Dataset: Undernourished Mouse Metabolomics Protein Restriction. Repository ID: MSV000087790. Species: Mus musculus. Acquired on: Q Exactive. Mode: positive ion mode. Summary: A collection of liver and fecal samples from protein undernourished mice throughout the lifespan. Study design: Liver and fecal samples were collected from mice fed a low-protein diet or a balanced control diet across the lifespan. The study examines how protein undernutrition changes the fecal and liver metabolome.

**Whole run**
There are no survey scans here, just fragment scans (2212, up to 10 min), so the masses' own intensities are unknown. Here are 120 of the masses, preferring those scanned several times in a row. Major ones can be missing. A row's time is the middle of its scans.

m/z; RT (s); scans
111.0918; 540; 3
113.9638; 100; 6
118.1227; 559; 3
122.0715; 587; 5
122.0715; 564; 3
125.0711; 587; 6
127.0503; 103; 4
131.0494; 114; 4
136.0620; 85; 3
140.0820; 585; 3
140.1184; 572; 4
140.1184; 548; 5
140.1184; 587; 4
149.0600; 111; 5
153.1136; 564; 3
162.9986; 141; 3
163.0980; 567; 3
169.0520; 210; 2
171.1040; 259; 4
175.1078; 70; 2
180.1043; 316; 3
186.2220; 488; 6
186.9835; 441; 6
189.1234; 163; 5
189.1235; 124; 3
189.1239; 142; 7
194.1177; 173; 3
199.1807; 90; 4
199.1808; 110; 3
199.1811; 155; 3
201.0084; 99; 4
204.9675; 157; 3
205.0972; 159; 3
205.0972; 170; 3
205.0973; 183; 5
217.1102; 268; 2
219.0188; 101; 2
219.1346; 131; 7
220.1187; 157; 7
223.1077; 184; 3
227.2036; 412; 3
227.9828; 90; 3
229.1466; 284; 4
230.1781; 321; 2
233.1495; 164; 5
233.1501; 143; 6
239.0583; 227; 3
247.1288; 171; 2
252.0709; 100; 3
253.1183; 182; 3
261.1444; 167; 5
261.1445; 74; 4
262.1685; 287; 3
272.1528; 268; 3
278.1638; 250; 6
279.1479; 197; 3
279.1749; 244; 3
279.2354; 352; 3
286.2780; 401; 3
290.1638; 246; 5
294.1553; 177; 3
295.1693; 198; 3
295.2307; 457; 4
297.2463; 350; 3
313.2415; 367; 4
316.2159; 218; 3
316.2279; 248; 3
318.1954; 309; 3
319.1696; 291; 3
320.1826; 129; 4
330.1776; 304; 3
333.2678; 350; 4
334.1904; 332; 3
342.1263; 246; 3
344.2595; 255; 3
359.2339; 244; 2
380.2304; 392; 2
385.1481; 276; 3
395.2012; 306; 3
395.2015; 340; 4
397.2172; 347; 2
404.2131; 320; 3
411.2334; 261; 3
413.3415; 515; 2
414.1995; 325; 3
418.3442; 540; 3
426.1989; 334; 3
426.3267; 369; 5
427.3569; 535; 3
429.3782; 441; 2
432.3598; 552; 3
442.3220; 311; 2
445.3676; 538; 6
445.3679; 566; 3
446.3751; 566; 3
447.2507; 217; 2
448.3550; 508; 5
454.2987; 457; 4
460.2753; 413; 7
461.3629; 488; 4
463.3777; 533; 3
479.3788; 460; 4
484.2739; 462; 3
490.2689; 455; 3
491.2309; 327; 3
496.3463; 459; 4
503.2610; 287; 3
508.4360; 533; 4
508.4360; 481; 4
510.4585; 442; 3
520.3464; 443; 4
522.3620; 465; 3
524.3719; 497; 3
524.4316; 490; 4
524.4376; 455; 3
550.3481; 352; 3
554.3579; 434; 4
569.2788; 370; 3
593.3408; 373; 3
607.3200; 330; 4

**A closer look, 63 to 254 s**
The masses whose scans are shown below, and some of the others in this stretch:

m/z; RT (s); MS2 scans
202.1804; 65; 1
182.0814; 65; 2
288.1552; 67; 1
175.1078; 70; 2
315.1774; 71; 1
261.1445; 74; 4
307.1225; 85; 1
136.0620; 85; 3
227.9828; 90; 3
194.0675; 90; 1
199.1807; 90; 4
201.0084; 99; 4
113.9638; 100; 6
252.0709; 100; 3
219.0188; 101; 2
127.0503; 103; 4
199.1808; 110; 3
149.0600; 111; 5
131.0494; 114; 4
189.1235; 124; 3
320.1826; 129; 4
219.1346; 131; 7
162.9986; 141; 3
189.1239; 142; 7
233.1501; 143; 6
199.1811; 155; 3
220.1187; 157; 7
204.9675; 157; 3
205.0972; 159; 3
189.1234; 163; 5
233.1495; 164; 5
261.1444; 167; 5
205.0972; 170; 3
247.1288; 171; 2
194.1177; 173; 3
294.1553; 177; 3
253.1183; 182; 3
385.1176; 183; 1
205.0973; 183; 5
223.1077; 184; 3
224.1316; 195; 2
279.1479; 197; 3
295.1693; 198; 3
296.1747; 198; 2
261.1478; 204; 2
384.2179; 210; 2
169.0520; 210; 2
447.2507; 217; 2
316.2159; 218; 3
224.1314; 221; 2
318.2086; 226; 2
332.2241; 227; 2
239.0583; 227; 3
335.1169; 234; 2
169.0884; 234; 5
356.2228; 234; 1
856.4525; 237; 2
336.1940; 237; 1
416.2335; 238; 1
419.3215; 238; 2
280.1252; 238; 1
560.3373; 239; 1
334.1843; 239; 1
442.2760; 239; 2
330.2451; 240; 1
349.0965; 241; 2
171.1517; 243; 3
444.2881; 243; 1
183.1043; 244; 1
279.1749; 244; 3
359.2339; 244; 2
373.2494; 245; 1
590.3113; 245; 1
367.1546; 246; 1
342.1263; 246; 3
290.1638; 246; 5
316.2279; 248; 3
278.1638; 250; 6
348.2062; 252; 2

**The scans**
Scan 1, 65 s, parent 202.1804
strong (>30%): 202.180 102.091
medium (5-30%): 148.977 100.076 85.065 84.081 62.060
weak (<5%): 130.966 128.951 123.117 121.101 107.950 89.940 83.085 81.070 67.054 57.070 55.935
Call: [M+H]+, C11H23NO2, CC1(C)CC(O)CC(C)(C)N1CCO, 4-Hydroxy-1-(2-hydroxyethyl)-2,2,6,6-tetramethylpiperidine [level 2].
Annotated peaks: 202.180 C11H24NO2+ (precursor); 123.117 C9H15+; 102.091 C5H12NO+; 85.065 C5H9O+; 84.081 C5H10N+ tetrahydropyridinium (piperidine type); 83.085 C6H11+; 81.070 C6H9+; 67.054 C5H7+; 62.060 C2H8NO+; 57.070 C4H9+

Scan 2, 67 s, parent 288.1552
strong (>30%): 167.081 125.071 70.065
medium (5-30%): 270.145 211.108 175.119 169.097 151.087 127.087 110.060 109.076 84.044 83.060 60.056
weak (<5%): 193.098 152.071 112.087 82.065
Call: Tentative composition C12H22N3O5+.
Annotated peaks: 270.145 C12H20N3O4+ loss of H2O; 211.108 C10H15N2O3+ loss of C2H7NO2; 169.097 C8H13N2O2+; 167.081 C8H11N2O2+; 152.071 C8H10NO2+; 151.087 C8H11N2O+; 127.087 C6H11N2O+; 125.071 C6H9N2O+; 112.087 C5H10N3+; 110.060 C6H8NO+; 109.076 C6H9N2+; 84.044 C4H6NO+; 83.060 C4H7N2+; 82.065 C5H8N+; 70.065 C4H8N+

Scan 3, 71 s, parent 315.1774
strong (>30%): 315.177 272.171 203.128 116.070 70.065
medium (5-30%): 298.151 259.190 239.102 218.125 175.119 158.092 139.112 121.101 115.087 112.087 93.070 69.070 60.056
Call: Ion C12H23N6O4+, likely [M+H]+ of C12H22N6O4; structure open. Class: Polypeptides.
Annotated peaks: 315.177 C12H23N6O4+ (precursor); 298.151 C12H20N5O4+ loss of NH3; 272.171 C11H22N5O3+ loss of HNCO; 218.125 C7H16N5O3+ loss of C5H7NO; 175.119 C6H15N4O2+; 158.092 C6H12N3O2+; 116.070 C5H10NO2+; 115.087 C5H11N2O+; 112.087 C5H10N3+; 93.070 C7H9+; 70.065 C4H8N+; 69.070 C5H9+

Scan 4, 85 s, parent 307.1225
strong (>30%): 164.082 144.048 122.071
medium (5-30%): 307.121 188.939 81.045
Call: Ion C14H19N4O2S+, likely [M]+ of C14H19N4O2S; structure open.
Annotated peaks: 307.121 C14H19N4O2S+ (precursor); 164.082 C8H10N3O+; 144.048 C6H10NOS+; 122.071 C6H8N3+; 81.045 C4H5N2+
Chance of each structure for C14H19N4O2S [M]+: CC(=O)Nc1nc(C)ncc1C[n+]1csc(CCO)c1C (in silico), p=0.20; CC(=O)OCCc1sc[n+](Cc2cnc(C)nc2N)c1C, p=0.09; CC(=O)Nc1ccc(C[n+]2csc(CCO)c2C)c(N)n1, p=0.03; other, p=0.68

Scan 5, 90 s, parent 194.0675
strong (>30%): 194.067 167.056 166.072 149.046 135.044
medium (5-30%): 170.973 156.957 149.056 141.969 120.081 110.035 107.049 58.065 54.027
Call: Ion C7H8N5O2+, likely [M+H]+ of C7H7N5O2; structure open. Class: Imidazopyrimidines.
Annotated peaks: 194.067 C7H8N5O2+ (precursor); 167.056 C6H7N4O2+ loss of HCN; 166.072 C6H8N5O+ loss of CO; 149.046 C6H5N4O+ loss of CH3NO; 110.035 C4H4N3O+ loss of C3H4N2O
Chance of each structure for C7H7N5O2 [M+H]+: Cn1c(NC=O)nc2nc[nH]c2c1=O (in silico), p=0.11; N-(9-methyl-6-oxo-1H-purin-2-yl)formamide, Cn1cnc2c(=O)[nH]c(NC=O)nc21, p=0.06; CN(C=O)c1nc2nc[nH]c2c(=O)[nH]1 (in silico), p=0.05; other, p=0.78

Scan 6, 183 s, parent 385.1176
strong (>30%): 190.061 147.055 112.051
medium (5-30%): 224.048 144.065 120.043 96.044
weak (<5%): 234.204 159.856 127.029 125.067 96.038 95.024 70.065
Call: Candidate ion formulas, none certain: C15H21N4O6S+, score 0.23. By mass alone: 144.065 C6H10NO3+.

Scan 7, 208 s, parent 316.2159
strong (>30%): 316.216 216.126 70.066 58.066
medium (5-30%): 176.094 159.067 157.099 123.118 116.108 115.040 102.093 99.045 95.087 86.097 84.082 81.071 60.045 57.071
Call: By mass alone: 70.066 C4H8N+, 58.066 C3H8N+, 57.071 C4H9+. Possible markers: 70.066 (proline immonium).

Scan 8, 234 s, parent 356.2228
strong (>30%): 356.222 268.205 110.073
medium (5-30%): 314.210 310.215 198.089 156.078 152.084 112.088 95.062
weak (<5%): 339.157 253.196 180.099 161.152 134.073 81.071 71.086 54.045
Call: Formula only (level 4): ion C22H30NO3+; adduct uncertain.
Annotated peaks: 356.222 C22H30NO3+ (precursor); 314.210 C20H28NO2+ loss of C2H2O; 310.215 C21H28NO+ loss of CH2O2; 268.205 C19H26N+ loss of C3H4O3; 152.084 C9H12O2+•

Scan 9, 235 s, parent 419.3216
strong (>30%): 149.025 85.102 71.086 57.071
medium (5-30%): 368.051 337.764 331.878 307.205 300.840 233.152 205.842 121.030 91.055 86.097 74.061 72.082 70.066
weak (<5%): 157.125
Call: By mass alone: 71.086 C5H11+, 57.071 C4H9+.

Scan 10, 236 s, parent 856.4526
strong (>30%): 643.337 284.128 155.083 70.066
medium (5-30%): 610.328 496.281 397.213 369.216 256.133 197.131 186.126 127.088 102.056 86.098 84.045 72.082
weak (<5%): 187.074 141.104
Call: By mass alone: 72.082 C4H10N+, 70.066 C4H8N+. Possible markers: 70.066 (proline immonium).

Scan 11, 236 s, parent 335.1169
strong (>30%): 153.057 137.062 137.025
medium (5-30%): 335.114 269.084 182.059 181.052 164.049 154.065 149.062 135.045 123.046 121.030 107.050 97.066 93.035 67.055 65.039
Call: Candidate ion formulas, none certain: C15H19N4O3S+, score 0.10. By mass alone: 67.055 C5H7+, 65.039 C5H5+.

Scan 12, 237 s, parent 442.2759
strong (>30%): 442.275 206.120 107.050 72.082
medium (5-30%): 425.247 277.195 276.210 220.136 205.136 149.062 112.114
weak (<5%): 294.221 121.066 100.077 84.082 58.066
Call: Candidate ion formulas, none certain: C22H40N3O4S+, score 0.13. By mass alone: 72.082 C4H10N+.

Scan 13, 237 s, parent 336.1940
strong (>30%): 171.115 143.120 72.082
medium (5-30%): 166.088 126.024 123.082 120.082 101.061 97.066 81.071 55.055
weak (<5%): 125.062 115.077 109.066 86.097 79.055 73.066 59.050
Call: Composition C17H26N3O4+; not identified further. This scan alone may not settle the call. Much of the strong signal is not assigned to this ion.

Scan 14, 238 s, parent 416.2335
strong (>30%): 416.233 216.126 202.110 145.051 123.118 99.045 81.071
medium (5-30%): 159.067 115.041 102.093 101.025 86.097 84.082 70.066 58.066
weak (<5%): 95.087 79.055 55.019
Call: By mass alone: 86.097 C5H12N+, 70.066 C4H8N+, 58.066 C3H8N+.

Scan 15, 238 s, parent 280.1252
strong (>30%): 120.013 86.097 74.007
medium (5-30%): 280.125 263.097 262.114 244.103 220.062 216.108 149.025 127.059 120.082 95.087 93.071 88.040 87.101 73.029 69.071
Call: Mass differences fit H2O to 262.114, 2 H2O to 244.103. By mass alone: 73.029 C3H5O2+, 69.071 C5H9+.

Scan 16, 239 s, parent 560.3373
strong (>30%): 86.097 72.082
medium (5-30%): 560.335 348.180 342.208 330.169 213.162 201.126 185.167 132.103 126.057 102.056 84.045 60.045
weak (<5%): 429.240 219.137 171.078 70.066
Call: By mass alone: 72.082 C4H10N+, 60.045 C2H6NO+.

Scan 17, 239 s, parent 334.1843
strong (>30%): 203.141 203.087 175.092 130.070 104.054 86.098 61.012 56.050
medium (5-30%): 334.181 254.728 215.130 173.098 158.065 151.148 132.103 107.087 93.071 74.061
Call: By mass alone: 151.148 C11H19+, 74.061 C3H8NO+, 56.050 C3H6N+.

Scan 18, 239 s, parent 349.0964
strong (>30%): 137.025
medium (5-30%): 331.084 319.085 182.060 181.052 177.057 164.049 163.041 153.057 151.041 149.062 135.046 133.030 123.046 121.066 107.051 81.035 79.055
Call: Not annotated.

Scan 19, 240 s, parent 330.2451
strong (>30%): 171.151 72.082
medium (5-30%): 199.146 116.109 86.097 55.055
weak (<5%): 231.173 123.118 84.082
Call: By mass alone: 72.082 C4H10N+, 55.055 C4H7+.

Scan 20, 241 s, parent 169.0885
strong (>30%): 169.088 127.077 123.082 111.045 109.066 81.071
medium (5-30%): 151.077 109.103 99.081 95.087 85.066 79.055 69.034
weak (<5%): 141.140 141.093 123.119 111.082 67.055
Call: Mass differences fit H2O to 151.077, C2H2O to 127.077, CH2O2 to 123.082, C2H4O2 to 109.066. By mass alone: 79.055 C6H7+.

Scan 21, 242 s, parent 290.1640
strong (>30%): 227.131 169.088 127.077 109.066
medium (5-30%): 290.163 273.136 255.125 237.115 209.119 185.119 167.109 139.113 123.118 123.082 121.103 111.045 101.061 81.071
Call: Mass differences fit NH3 to 273.136.

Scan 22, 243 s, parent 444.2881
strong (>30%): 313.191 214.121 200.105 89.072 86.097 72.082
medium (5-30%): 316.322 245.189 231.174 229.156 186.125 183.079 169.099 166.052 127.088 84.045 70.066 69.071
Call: By mass alone: 84.045 C4H6NO+, 72.082 C4H10N+, 70.066 C4H8N+. Possible markers: 70.066 (proline immonium).

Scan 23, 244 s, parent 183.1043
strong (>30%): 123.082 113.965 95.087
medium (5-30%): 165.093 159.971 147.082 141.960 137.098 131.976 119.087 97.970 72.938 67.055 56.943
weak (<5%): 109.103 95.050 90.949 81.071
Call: Mass differences fit H2O to 165.093, CH2O2 to 137.098, C2H4O2 to 123.082, CH2O2 + H2O to 119.087. By mass alone: 67.055 C5H7+.

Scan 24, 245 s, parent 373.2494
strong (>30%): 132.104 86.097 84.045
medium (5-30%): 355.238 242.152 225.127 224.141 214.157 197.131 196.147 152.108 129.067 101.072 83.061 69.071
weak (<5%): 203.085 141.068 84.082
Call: Tentative composition C22H33N2O3+.

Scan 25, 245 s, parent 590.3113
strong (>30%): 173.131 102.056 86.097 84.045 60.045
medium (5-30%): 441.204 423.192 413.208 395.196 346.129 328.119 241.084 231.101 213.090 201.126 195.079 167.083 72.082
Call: By mass alone: 72.082 C4H10N+.

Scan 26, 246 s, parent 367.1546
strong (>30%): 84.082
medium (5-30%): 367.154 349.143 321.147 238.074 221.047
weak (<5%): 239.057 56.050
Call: Tentative composition C17H24ClN4O3+.

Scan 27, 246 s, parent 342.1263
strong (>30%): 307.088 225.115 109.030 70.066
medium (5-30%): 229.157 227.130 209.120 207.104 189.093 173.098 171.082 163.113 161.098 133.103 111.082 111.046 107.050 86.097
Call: Candidate ion formulas, none certain: C16H22FNO4P+, score 0.70. Assuming C16H22FNO4P+: fragment formulas: 307.088 C16H17FO3P+, 133.103 C7H14FO+. Mass differences fit H2O + NH3 to 307.088.

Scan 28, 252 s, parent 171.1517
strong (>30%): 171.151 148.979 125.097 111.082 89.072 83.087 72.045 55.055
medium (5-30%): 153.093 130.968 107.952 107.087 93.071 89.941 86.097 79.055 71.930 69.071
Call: By mass alone: 86.097 C5H12N+, 72.045 C3H6NO+, 69.071 C5H9+, 55.055 C4H7+.

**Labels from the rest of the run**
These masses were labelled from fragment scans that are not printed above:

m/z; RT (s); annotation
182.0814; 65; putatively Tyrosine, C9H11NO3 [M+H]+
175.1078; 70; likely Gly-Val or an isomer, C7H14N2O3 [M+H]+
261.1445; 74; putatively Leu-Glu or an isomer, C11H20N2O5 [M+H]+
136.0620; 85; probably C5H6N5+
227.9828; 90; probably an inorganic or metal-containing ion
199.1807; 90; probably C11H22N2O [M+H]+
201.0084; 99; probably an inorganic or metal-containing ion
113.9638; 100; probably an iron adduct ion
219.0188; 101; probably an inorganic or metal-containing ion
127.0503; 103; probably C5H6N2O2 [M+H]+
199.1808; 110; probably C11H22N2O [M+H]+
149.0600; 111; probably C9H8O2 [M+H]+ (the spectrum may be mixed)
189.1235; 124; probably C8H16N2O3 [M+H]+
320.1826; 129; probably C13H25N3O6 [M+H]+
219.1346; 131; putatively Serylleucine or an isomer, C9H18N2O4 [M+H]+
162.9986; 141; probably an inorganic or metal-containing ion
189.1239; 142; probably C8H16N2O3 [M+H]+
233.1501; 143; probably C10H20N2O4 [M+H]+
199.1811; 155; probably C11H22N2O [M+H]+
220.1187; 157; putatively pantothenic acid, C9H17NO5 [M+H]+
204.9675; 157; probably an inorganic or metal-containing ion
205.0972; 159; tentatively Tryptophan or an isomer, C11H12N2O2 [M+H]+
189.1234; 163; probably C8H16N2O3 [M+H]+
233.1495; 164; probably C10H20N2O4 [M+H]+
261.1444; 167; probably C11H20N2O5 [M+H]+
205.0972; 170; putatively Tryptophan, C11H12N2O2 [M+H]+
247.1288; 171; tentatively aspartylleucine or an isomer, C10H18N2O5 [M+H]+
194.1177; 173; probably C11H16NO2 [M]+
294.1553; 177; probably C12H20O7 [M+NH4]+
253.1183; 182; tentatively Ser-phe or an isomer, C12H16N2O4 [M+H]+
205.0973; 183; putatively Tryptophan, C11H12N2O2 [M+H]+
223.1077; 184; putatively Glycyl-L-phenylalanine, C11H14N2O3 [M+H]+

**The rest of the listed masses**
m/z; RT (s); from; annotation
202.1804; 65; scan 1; putatively 4-Hydroxy-1-(2-hydroxyethyl)-2,2,6,6-tetramethylpiperidine, C11H23NO2 [M+H]+, usually a lab contaminant
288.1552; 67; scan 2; tentatively C12H22N3O5+
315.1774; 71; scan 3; probably C12H22N6O4 [M+H]+
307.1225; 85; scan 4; probably C14H19N4O2S [M]+
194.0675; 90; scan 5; probably C7H7N5O2 [M+H]+
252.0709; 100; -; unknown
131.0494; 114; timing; probably [M+H-H2O]+ of the molecule that gives 149.0600 (C9H8O2)
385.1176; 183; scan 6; unknown
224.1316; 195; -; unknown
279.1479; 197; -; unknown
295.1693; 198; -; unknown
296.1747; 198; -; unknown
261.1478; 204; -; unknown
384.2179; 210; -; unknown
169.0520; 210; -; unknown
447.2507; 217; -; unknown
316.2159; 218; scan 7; unknown
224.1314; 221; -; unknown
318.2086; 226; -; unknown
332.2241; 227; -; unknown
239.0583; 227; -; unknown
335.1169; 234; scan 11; unknown
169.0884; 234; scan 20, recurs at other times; unknown (perhaps background, or a peak's tail)
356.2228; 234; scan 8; C22H30NO3+
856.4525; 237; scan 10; unknown
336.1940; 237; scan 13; probably C17H26N3O4+ (the spectrum may be mixed)
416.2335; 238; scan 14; unknown
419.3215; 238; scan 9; unknown
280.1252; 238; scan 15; unknown
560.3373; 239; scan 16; unknown
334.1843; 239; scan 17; unknown
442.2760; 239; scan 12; unknown
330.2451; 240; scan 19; unknown
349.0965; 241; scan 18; unknown
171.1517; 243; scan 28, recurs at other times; unknown (perhaps background, or a peak's tail)
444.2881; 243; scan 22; unknown
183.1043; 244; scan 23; unknown
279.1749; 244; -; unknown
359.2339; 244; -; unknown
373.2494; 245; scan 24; tentatively C22H33N2O3+
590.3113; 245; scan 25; unknown
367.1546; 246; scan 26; tentatively C17H24ClN4O3+
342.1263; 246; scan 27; unknown
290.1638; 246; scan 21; unknown
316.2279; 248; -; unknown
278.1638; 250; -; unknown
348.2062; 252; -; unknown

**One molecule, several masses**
- At 111 s, 2 masses probably come from one molecule, C9H8O2: 149.0600 [M+H]+ and 131.0494 [M+H-H2O]+.